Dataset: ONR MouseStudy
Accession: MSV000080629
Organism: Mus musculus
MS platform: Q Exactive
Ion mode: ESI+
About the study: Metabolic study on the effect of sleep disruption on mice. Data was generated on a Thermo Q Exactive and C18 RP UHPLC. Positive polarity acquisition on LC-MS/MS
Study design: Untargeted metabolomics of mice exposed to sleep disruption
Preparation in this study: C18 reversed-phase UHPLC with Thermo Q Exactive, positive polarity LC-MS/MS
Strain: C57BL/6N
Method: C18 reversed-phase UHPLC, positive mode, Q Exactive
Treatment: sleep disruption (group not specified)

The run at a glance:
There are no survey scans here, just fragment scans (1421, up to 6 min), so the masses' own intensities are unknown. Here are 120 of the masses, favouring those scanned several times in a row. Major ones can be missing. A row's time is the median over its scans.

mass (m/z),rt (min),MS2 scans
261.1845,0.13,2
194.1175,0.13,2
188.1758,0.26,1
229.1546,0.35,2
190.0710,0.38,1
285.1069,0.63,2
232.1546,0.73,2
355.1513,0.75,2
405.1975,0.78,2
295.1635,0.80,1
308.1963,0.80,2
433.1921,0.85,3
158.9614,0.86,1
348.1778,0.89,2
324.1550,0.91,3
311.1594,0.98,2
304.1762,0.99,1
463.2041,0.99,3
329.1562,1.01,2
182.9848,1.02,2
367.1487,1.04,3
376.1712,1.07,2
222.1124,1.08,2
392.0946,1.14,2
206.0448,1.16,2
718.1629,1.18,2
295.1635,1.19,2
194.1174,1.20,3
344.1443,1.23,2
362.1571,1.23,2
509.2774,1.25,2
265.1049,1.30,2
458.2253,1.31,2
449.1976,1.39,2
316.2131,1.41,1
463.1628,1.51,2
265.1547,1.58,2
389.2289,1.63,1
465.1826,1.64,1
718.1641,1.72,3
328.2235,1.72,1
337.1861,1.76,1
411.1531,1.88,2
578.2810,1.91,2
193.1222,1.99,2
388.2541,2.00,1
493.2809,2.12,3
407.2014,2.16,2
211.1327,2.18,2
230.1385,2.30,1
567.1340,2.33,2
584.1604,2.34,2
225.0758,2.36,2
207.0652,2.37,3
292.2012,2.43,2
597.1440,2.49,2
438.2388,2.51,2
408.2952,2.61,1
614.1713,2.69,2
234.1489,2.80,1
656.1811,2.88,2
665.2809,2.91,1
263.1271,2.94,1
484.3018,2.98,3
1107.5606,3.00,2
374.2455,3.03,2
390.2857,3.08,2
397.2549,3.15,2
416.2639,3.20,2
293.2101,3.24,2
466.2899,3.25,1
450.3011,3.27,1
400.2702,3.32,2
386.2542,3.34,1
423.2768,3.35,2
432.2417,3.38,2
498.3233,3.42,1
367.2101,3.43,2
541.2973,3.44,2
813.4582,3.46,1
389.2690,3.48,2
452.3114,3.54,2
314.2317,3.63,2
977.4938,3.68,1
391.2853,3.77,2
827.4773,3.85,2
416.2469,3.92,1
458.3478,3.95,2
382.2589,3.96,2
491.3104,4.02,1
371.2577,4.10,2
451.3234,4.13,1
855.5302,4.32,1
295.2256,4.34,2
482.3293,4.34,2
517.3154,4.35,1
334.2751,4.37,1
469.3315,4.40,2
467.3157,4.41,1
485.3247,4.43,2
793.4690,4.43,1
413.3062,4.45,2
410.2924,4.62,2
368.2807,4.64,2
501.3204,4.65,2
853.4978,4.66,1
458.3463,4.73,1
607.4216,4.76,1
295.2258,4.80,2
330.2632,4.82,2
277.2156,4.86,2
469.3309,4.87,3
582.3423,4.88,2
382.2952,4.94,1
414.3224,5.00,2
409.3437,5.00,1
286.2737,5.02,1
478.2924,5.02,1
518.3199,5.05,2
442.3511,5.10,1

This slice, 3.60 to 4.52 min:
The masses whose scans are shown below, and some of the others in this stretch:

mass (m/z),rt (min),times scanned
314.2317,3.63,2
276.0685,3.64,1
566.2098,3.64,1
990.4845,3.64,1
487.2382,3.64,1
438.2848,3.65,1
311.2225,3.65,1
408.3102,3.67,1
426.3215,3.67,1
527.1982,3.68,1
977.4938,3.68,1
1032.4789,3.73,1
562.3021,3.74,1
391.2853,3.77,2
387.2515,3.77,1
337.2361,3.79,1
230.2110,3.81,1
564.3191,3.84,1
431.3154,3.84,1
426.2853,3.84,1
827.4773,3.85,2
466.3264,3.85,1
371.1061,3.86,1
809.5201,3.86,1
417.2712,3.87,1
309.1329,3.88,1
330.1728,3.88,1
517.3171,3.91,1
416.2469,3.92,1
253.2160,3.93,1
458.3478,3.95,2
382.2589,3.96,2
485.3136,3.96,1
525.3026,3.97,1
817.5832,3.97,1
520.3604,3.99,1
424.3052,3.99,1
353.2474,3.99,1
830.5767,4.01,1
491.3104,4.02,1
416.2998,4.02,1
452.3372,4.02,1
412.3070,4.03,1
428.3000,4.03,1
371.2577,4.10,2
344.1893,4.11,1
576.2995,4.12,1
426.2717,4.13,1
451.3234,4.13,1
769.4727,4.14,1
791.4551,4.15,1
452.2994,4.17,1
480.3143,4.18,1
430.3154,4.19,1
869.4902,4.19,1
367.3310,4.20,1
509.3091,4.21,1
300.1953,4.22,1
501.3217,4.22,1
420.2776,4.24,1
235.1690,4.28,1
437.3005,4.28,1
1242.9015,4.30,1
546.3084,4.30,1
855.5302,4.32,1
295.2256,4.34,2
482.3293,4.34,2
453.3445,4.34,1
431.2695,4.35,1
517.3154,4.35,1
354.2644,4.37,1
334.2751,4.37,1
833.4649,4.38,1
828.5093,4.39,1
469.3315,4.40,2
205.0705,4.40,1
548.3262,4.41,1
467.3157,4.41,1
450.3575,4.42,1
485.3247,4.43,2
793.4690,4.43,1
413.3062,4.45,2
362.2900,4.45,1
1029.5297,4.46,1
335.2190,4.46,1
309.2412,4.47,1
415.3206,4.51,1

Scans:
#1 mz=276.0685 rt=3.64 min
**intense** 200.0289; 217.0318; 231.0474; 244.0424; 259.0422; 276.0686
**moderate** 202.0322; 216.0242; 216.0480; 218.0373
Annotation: The ion is C14H14NO3S+.
Peak formulas, by exact mass: m/z 200.0289 C12H8OS+• | m/z 202.0322 C11H8NOS+ | m/z 216.0242 C12H8O2S+• | m/z 216.0480 C12H10NOS+ | m/z 217.0318 C12H9O2S+ | m/z 231.0474 C13H11O2S+ | m/z 244.0424 C13H10NO2S+ | m/z 259.0422 C14H11O3S+ | m/z 276.0686 C14H14NO3S+ precursor

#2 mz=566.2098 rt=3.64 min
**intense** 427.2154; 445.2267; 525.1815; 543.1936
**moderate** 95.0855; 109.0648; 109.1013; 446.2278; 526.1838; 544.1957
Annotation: Best ion formula, uncertain: C31H33O10+. The selected precursor is its M+1 isotope peak.

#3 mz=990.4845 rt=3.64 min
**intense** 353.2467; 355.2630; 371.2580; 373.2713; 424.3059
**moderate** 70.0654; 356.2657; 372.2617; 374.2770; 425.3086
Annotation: Best ion formula, uncertain: C48H80NO16S2+. This ion alone may not settle the call.
Peak formulas, by exact mass: m/z 70.0654 C4H8N+ | m/z 353.2467 C24H33O2+ | m/z 355.2630 C24H35O2+ | m/z 371.2580 C24H35O3+

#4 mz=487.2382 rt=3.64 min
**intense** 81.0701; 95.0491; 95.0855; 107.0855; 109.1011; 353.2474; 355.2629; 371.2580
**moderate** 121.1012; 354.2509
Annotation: Best ion formula, uncertain: C24H39O8S+. A better scan would help confirm this.
Peak formulas, by exact mass: m/z 81.0701 C6H9+ | m/z 95.0491 C6H7O+ | m/z 95.0855 C7H11+ | m/z 107.0855 C8H11+ | m/z 109.1011 C8H13+ | m/z 121.1012 C9H13+

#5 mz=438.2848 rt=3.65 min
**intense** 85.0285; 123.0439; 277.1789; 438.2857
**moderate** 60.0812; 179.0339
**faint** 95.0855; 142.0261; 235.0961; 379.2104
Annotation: acylcarnitine; CAR 17:4;O2; C24H39NO6; [M+H]+.
Peak formulas, by exact mass: m/z 60.0812 C3H10N+ | m/z 85.0285 C4H5O2+ | m/z 95.0855 C7H11+ | m/z 123.0439 C7H7O2+ | m/z 179.0339 C9H7O4+ | m/z 235.0961 C13H15O4+ | m/z 277.1789 C17H25O3+ | m/z 379.2104 C21H31O6+ | m/z 438.2857 C24H40NO6+ precursor

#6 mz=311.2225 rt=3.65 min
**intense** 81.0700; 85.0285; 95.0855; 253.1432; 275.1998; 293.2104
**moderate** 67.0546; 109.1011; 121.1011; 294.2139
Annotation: The ion is C18H31O4+.
Peak formulas, by exact mass: m/z 67.0546 C5H7+ | m/z 81.0700 C6H9+ | m/z 85.0285 C4H5O2+ | m/z 95.0855 C7H11+ | m/z 109.1011 C8H13+ | m/z 121.1011 C9H13+ | m/z 253.1432 C14H21O4+ | m/z 275.1998 C18H27O2+ | m/z 293.2104 C18H29O3+

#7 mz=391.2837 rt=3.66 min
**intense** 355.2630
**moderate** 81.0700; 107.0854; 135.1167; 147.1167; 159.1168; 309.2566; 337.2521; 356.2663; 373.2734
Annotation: [M+H]+ of C24H38O4; probably 12-Ketolithocholic acid, CC(CCC(=O)O)C1CCC2C3CCC4CC(O)CCC4(C)C3CC(=O)C12C or a near isomer.
Chance of each structure for C24H38O4 [M+H]+: 12-Ketolithocholic acid, CC(CCC(=O)O)C1CCC2C3CCC4CC(O)CCC4(C)C3CC(=O)C12C: 0.29 | CC(CCC(=O)O)C1CCC2C3CCC4CCCCC4(C)C3C(=O)C(O)C12C: 0.07 | 3beta-Hydroxy-11-oxo-5beta-cholan-24-oic Acid, CC(CCC(=O)O)C1CCC2C3CCC4CC(O)CCC4(C)C3C(=O)CC12C: 0.04 | 3a,7k-chenodeoxy-cholic-acid, CC(CCC(=O)O)C1CCC2C3C(=O)CC4CC(O)CCC4(C)C3CCC12C: 0.04 | 7beta-Hydroxy-12-oxo-5beta-cholan-24-oic Acid, CC(CCC(=O)O)C1CCC2C3C(O)CC4CCCCC4(C)C3CC(=O)C12C: 0.04 | not listed: 0.52
Peak formulas, by exact mass: m/z 81.0700 C6H9+ | m/z 107.0854 C8H11+ | m/z 135.1167 C10H15+ | m/z 147.1167 C11H15+ | m/z 159.1168 C12H15+ | m/z 309.2566 C23H33+ | m/z 337.2521 C24H33O+ | m/z 355.2630 C24H35O2+ | m/z 373.2734 C24H37O3+

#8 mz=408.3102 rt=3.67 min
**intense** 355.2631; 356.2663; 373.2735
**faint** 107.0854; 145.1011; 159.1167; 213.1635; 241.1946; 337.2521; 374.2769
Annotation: [M+NH4]+ of C24H38O4; a weak lead is 7alpha-hydroxy-3-oxo-5beta-cholan-24-oate, CC(CCC(=O)O)C1CCC2C3C(O)CC4CC(=O)CCC4(C)C3CCC12C or something close to it.
Peak formulas, by exact mass: m/z 107.0854 C8H11+ | m/z 145.1011 C11H13+ | m/z 159.1167 C12H15+ | m/z 213.1635 C16H21+ | m/z 337.2521 C24H33O+ | m/z 355.2631 C24H35O2+ | m/z 373.2735 C24H37O3+

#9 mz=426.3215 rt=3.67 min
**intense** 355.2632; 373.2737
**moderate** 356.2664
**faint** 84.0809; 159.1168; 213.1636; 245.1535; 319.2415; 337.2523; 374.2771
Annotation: C24H40O5, seen as [M+NH4]+. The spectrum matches cholic acid, CC(CCC(=O)O)C1CCC2C3C(O)CC4CC(O)CCC4(C)C3CC(O)C12C (MSI level 2).
Peak formulas, by exact mass: m/z 159.1168 C12H15+ | m/z 213.1636 C16H21+ | m/z 337.2523 C24H33O+ | m/z 355.2632 C24H35O2+ | m/z 373.2737 C24H37O3+

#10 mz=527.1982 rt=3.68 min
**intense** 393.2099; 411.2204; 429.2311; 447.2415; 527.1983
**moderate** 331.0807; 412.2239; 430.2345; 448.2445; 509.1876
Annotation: Losses from the precursor: H2O to 509.1876, SO3 to 447.2415.

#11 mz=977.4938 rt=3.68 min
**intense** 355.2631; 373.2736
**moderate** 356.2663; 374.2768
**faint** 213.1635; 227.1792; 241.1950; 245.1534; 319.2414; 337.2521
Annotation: The ion is C48H81O16S2+. Likely class: Steroids and steroid derivatives.
Chance of each structure for C24H40O8S [2M+H]+: Cholic acid 3-sulfate, CC(CCC(=O)O)C1CCC2C3C(O)CC4CC(OS(=O)(=O)O)CCC4(C)C3CC(O)C12C: 0.13 | not listed: 0.87
Peak formulas, by exact mass: m/z 213.1635 C16H21+ | m/z 337.2521 C24H33O+ | m/z 355.2631 C24H35O2+ | m/z 373.2736 C24H37O3+

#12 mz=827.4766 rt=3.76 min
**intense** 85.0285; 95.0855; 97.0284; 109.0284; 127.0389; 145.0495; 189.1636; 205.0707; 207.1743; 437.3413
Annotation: Likely formula C43H70O15 ([M+H]+, ion C43H71O15+).
Peak formulas, by exact mass: m/z 85.0285 C4H5O2+ | m/z 95.0855 C7H11+ | m/z 97.0284 C5H5O2+ | m/z 109.0284 C6H5O2+ | m/z 127.0389 C6H7O3+ | m/z 145.0495 C6H9O4+ | m/z 189.1636 C14H21+ | m/z 205.0707 C8H13O6+ | m/z 207.1743 C14H23O+ | m/z 437.3413 C30H45O2+

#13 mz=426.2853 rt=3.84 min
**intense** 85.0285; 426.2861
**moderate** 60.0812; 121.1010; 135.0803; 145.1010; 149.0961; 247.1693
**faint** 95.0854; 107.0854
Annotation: Fragments are those of a acylcarnitine. Mass fits CAR 16:3;O2, C23H39NO6, as [M+H]+.
Peak formulas, by exact mass: m/z 60.0812 C3H10N+ | m/z 85.0285 C4H5O2+ | m/z 95.0854 C7H11+ | m/z 107.0854 C8H11+ | m/z 121.1010 C9H13+ | m/z 135.0803 C9H11O+ | m/z 145.1010 C11H13+ | m/z 149.0961 C10H13O+ | m/z 247.1693 C16H23O2+ | m/z 426.2861 C23H40NO6+ precursor

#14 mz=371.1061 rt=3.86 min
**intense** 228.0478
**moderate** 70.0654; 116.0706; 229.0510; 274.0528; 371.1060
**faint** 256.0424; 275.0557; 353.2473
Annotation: The ion is C19H19N2O4S+.
Peak formulas, by exact mass: m/z 70.0654 C4H8N+ | m/z 116.0706 C5H10NO2+ | m/z 228.0478 C13H10NOS+ | m/z 256.0424 C14H10NO2S+ | m/z 274.0528 C14H12NO3S+ | m/z 371.1060 C19H19N2O4S+ precursor

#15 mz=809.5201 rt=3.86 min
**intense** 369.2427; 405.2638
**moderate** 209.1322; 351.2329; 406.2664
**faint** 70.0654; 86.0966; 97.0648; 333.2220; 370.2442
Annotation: The ion is C48H73O10+.
Peak formulas, by exact mass: m/z 97.0648 C6H9O+ | m/z 209.1322 C16H17+ | m/z 333.2220 C24H29O+ | m/z 351.2329 C24H31O2+ | m/z 369.2427 C24H33O3+ | m/z 405.2638 C24H37O5+

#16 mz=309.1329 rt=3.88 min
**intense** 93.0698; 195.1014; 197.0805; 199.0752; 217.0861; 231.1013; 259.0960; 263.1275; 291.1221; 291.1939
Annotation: Formula only (level 4): C16H20O6, [M+H]+.
Peak formulas, by exact mass: m/z 93.0698 C7H9+ | m/z 195.1014 C11H15O3+ | m/z 197.0805 C10H13O4+ | m/z 199.0752 C13H11O2+ | m/z 217.0861 C13H13O3+ | m/z 231.1013 C14H15O3+ | m/z 259.0960 C15H15O4+ | m/z 263.1275 C15H19O4+ | m/z 291.1221 C16H19O5+

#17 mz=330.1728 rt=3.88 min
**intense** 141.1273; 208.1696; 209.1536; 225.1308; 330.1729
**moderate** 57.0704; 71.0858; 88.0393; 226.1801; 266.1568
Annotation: The ion is C16H28NO4S+.
Peak formulas, by exact mass: m/z 57.0704 C4H9+ | m/z 71.0858 C5H11+ | m/z 88.0393 C3H6NO2+ | m/z 141.1273 C9H17O+ | m/z 208.1696 C13H22NO+ | m/z 209.1536 C13H21O2+ | m/z 225.1308 C13H21OS+ | m/z 226.1801 C13H24NO2+ | m/z 266.1568 C15H24NOS+ | m/z 330.1729 C16H28NO4S+ precursor

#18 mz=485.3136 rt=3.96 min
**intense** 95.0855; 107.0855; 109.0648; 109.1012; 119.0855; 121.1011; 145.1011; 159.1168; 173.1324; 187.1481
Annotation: Ion C26H45O8+; neutral C26H44O8, RDBE 5; structure open.
Peak formulas, by exact mass: m/z 95.0855 C7H11+ | m/z 107.0855 C8H11+ | m/z 109.0648 C7H9O+ | m/z 109.1012 C8H13+ | m/z 119.0855 C9H11+ | m/z 121.1011 C9H13+ | m/z 145.1011 C11H13+ | m/z 159.1168 C12H15+ | m/z 173.1324 C13H17+ | m/z 187.1481 C14H19+

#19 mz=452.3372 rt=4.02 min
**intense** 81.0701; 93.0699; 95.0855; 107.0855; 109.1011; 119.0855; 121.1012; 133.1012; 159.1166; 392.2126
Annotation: Level 3: CAR 19:3;O | C26H45NO5 | [M+H]+. The places of the oxygens and of any double bond are not determined.
Peak formulas, by exact mass: m/z 81.0701 C6H9+ | m/z 93.0699 C7H9+ | m/z 95.0855 C7H11+ | m/z 107.0855 C8H11+ | m/z 109.1011 C8H13+ | m/z 119.0855 C9H11+ | m/z 121.1012 C9H13+ | m/z 133.1012 C10H13+ | m/z 159.1166 C12H15+

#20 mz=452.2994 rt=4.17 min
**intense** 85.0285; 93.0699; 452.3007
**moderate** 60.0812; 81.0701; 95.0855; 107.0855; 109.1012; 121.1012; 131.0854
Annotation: acylcarnitine; CAR 18:4;O2; C25H41NO6; [M+H]+.
Peak formulas, by exact mass: m/z 60.0812 C3H10N+ | m/z 81.0701 C6H9+ | m/z 85.0285 C4H5O2+ | m/z 93.0699 C7H9+ | m/z 95.0855 C7H11+ | m/z 107.0855 C8H11+ | m/z 109.1012 C8H13+ | m/z 121.1012 C9H13+ | m/z 131.0854 C10H11+ | m/z 452.3007 C25H42NO6+ precursor

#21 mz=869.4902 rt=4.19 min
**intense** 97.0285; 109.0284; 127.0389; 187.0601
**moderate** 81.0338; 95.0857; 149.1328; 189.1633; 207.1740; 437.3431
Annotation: Likely formula C45H72O16 ([M+H]+, ion C45H73O16+).
Peak formulas, by exact mass: m/z 81.0338 C5H5O+ | m/z 95.0857 C7H11+ | m/z 97.0285 C5H5O2+ | m/z 109.0284 C6H5O2+ | m/z 127.0389 C6H7O3+ | m/z 149.1328 C11H17+ | m/z 187.0601 C8H11O5+ | m/z 189.1633 C14H21+ | m/z 207.1740 C14H23O+ | m/z 437.3431 C30H45O2+

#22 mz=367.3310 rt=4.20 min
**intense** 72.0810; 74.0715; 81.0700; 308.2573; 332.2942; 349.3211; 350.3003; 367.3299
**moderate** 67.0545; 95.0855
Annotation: The ion is C22H43N2O2+.
Peak formulas, by exact mass: m/z 67.0545 C5H7+ | m/z 72.0810 C4H10N+ | m/z 81.0700 C6H9+ | m/z 95.0855 C7H11+ | m/z 308.2573 C19H34NO2+ | m/z 332.2942 C22H38NO+ | m/z 349.3211 C22H41N2O+ | m/z 367.3299 C22H43N2O2+ precursor

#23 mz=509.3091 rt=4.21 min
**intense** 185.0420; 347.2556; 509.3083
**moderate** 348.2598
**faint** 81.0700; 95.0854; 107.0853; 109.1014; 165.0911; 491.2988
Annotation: Likely formula C26H46O8 ([M+Na]+, ion C26H46NaO8+).
Peak formulas, by exact mass: m/z 81.0700 C6H9+ | m/z 95.0854 C7H11+ | m/z 107.0853 C8H11+ | m/z 109.1014 C8H13+ | m/z 165.0911 C10H13O2+ | m/z 185.0420 C6H10NaO5+ | m/z 347.2556 C20H36NaO3+ | m/z 491.2988 C26H44NaO7+ | m/z 509.3083 C26H46NaO8+ precursor

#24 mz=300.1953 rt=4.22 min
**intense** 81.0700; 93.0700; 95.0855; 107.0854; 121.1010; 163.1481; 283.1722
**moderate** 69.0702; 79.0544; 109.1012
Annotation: Precursor ion composition C19H26NO2+; no structure assigned.
Peak formulas, by exact mass: m/z 69.0702 C5H9+ | m/z 79.0544 C6H7+ | m/z 81.0700 C6H9+ | m/z 93.0700 C7H9+ | m/z 95.0855 C7H11+ | m/z 107.0854 C8H11+ | m/z 109.1012 C8H13+ | m/z 121.1010 C9H13+ | m/z 163.1481 C12H19+

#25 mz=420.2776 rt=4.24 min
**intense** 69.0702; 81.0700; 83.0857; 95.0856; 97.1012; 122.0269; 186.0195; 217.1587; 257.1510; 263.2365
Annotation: Likely formula C21H41NO5S ([M+H]+, ion C21H42NO5S+). A better scan would help confirm this.
Peak formulas, by exact mass: m/z 69.0702 C5H9+ | m/z 81.0700 C6H9+ | m/z 83.0857 C6H11+ | m/z 95.0856 C7H11+ | m/z 97.1012 C7H13+ | m/z 122.0269 C3H8NO2S+ | m/z 217.1587 C15H21O+ | m/z 263.2365 C18H31O+

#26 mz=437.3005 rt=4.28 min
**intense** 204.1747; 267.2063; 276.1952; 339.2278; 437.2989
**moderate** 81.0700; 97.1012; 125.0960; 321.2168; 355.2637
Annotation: Best ion formula, uncertain: C24H41N2O5+.
Peak formulas, by exact mass: m/z 81.0700 C6H9+ | m/z 97.1012 C7H13+ | m/z 125.0960 C8H13O+ | m/z 204.1747 C14H22N+ | m/z 267.2063 C15H27N2O2+ | m/z 276.1952 C17H26NO2+ | m/z 321.2168 C18H29N2O3+ | m/z 339.2278 C18H31N2O4+ | m/z 437.2989 C24H41N2O5+ precursor

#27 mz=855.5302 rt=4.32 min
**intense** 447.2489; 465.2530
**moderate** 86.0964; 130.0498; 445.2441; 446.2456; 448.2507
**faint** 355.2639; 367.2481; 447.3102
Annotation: Fragments with one fitting formula: 130.0498 C5H8NO3+, 86.0964 C5H12N+.

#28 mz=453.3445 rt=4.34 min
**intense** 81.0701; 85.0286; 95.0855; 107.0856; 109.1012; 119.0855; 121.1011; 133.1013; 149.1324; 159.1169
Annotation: Fragments with one fitting formula: 159.1169 C12H15+, 149.1324 C11H17+, 133.1013 C10H13+, 121.1011 C9H13+, 119.0855 C9H11+, 109.1012 C8H13+, 107.0856 C8H11+, 95.0855 C7H11+, 85.0286 C4H5O2+, 81.0701 C6H9+.

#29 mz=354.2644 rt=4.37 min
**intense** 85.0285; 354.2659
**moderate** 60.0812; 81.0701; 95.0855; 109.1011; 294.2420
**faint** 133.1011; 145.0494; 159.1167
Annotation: [M+H]+ of CAR 13:2, C20H35NO4 (rule-based lipid annotation). Double-bond position and branching are not determined.
Peak formulas, by exact mass: m/z 60.0812 C3H10N+ | m/z 81.0701 C6H9+ | m/z 85.0285 C4H5O2+ | m/z 95.0855 C7H11+ | m/z 109.1011 C8H13+ | m/z 133.1011 C10H13+ | m/z 145.0494 C6H9O4+ | m/z 159.1167 C12H15+ | m/z 294.2420 C18H32NO2+ | m/z 354.2659 C20H36NO4+ precursor

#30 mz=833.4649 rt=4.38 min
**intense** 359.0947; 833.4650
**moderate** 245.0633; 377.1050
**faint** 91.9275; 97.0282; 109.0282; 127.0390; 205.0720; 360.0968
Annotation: Likely formula C43H70O14 ([M+Na]+, ion C43H70NaO14+).
Peak formulas, by exact mass: m/z 97.0282 C5H5O2+ | m/z 109.0282 C6H5O2+ | m/z 127.0390 C6H7O3+ | m/z 245.0633 C8H14NaO7+ | m/z 359.0947 C13H20NaO10+ | m/z 377.1050 C13H22NaO11+ | m/z 833.4650 C43H70NaO14+ precursor

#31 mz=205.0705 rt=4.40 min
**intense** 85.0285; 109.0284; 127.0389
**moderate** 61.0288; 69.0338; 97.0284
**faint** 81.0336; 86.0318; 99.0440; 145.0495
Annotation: The ion is C8H13O6+.
Peak formulas, by exact mass: m/z 61.0288 C2H5O2+ | m/z 69.0338 C4H5O+ | m/z 81.0336 C5H5O+ | m/z 85.0285 C4H5O2+ | m/z 97.0284 C5H5O2+ | m/z 99.0440 C5H7O2+ | m/z 109.0284 C6H5O2+ | m/z 127.0389 C6H7O3+ | m/z 145.0495 C6H9O4+

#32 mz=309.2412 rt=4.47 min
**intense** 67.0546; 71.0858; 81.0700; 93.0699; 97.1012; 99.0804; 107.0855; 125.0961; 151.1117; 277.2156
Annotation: The ion is C19H33O3+.
Peak formulas, by exact mass: m/z 67.0546 C5H7+ | m/z 71.0858 C5H11+ | m/z 81.0700 C6H9+ | m/z 93.0699 C7H9+ | m/z 97.1012 C7H13+ | m/z 99.0804 C6H11O+ | m/z 107.0855 C8H11+ | m/z 125.0961 C8H13O+ | m/z 151.1117 C10H15O+ | m/z 277.2156 C18H29O2+

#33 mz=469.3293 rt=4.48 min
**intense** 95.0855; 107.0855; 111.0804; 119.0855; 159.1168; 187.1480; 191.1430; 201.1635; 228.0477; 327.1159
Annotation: The ion is C30H45O4+. Likely class: Prenol lipids.
Peak formulas, by exact mass: m/z 95.0855 C7H11+ | m/z 107.0855 C8H11+ | m/z 111.0804 C7H11O+ | m/z 119.0855 C9H11+ | m/z 159.1168 C12H15+ | m/z 187.1480 C14H19+ | m/z 191.1430 C13H19O+ | m/z 201.1635 C15H21+

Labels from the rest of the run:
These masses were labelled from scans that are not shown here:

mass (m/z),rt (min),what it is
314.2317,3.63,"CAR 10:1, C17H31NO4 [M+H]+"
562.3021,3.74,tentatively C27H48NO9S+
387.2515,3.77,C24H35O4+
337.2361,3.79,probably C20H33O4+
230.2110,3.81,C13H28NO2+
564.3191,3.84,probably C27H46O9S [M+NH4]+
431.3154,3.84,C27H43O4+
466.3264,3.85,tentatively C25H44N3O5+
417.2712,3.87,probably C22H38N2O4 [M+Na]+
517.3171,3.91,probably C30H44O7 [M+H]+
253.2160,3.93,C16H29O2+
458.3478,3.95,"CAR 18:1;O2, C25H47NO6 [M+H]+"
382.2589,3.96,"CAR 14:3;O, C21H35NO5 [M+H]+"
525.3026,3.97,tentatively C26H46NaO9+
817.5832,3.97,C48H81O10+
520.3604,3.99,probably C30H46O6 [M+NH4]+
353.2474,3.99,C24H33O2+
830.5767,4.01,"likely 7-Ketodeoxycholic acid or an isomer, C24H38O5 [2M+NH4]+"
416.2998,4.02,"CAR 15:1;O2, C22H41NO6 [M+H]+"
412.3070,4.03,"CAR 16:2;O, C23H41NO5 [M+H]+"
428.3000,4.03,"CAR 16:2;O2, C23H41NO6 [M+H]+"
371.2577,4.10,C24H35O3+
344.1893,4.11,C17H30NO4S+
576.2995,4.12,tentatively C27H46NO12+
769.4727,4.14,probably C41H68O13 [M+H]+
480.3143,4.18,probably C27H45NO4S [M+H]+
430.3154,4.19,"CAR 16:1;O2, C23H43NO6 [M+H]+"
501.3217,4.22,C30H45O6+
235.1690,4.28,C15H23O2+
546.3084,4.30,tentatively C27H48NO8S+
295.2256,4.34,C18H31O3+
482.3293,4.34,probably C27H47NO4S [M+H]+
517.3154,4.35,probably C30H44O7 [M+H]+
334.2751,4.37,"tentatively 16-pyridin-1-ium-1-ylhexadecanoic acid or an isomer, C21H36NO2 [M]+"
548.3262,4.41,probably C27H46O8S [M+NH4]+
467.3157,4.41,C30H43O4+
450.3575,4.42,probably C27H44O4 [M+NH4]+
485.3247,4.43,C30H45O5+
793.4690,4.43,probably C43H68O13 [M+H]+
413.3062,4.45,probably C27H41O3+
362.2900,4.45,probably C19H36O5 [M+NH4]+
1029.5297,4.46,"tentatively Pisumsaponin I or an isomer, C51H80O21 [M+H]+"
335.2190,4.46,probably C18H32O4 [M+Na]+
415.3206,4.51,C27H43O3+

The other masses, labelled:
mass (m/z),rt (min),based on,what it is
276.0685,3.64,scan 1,C14H14NO3S+
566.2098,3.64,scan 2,perhaps an isotope peak of C31H33O10+
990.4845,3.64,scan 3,tentatively C48H80NO16S2+
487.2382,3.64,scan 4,tentatively C24H39O8S+
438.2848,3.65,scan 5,"CAR 17:4;O2, C24H39NO6 [M+H]+"
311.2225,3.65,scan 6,C18H31O4+
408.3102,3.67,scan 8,"tentatively 7alpha-hydroxy-3-oxo-5beta-cholan-24-oate or an isomer, C24H38O4 [M+NH4]+"
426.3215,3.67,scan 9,"putatively cholic acid, C24H40O5 [M+NH4]+"
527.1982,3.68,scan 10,no label
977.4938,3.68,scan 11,C48H81O16S2+
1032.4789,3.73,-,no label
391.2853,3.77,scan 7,"likely 12-Ketolithocholic acid or an isomer, C24H38O4 [M+H]+"
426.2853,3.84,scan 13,"CAR 16:3;O2, C23H39NO6 [M+H]+"
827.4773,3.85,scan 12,probably C43H70O15 [M+H]+
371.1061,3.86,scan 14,C19H19N2O4S+
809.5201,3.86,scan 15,C48H73O10+
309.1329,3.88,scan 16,probably C16H20O6 [M+H]+
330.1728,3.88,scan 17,C16H28NO4S+
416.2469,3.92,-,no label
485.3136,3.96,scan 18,C26H45O8+
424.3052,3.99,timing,probably [M+NH4]+ of the molecule that gives 830.5767 (likely 7-Ketodeoxycholic acid or an isomer)
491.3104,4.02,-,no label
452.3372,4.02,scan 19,"CAR 19:3;O, C26H45NO5 [M+H]+"
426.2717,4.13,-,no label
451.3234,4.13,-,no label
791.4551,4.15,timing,probably [M+Na]+ of the molecule that gives 769.4727 (C41H68O13)
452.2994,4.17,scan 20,"CAR 18:4;O2, C25H41NO6 [M+H]+"
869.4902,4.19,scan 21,probably C45H72O16 [M+H]+
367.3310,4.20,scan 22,C22H43N2O2+
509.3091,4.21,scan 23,probably C26H46O8 [M+Na]+
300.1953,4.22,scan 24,C19H26NO2+
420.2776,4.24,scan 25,probably C21H41NO5S [M+H]+
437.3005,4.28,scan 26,tentatively C24H41N2O5+
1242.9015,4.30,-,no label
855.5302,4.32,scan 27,no label
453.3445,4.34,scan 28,no label
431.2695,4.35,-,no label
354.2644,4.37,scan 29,"CAR 13:2, C20H35NO4 [M+H]+"
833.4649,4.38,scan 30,probably C43H70O14 [M+Na]+
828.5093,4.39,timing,probably [M+NH4]+ of the molecule that gives 833.4649 (C43H70O14)
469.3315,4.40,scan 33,C30H45O4+
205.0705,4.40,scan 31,C8H13O6+
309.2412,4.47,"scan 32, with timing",probably [M+H-2H2O]+ of the molecule that gives 362.2900 (C19H36O5)

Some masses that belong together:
- At 4.01 min, 2 masses probably come from one molecule, likely 7-Ketodeoxycholic acid or an isomer (C24H38O5): 830.5767 [2M+NH4]+ and 424.3052 [M+NH4]+.
- At 4.14 min, 2 masses probably come from one molecule, C41H68O13: 769.4727 [M+H]+ and 791.4551 [M+Na]+.
- At 4.38 min, 2 masses probably come from one molecule, C43H70O14: 833.4649 [M+Na]+ and 828.5093 [M+NH4]+.
- At 4.45 min, 2 masses probably come from one molecule, C19H36O5: 362.2900 [M+NH4]+ and 309.2412 [M+H-2H2O]+.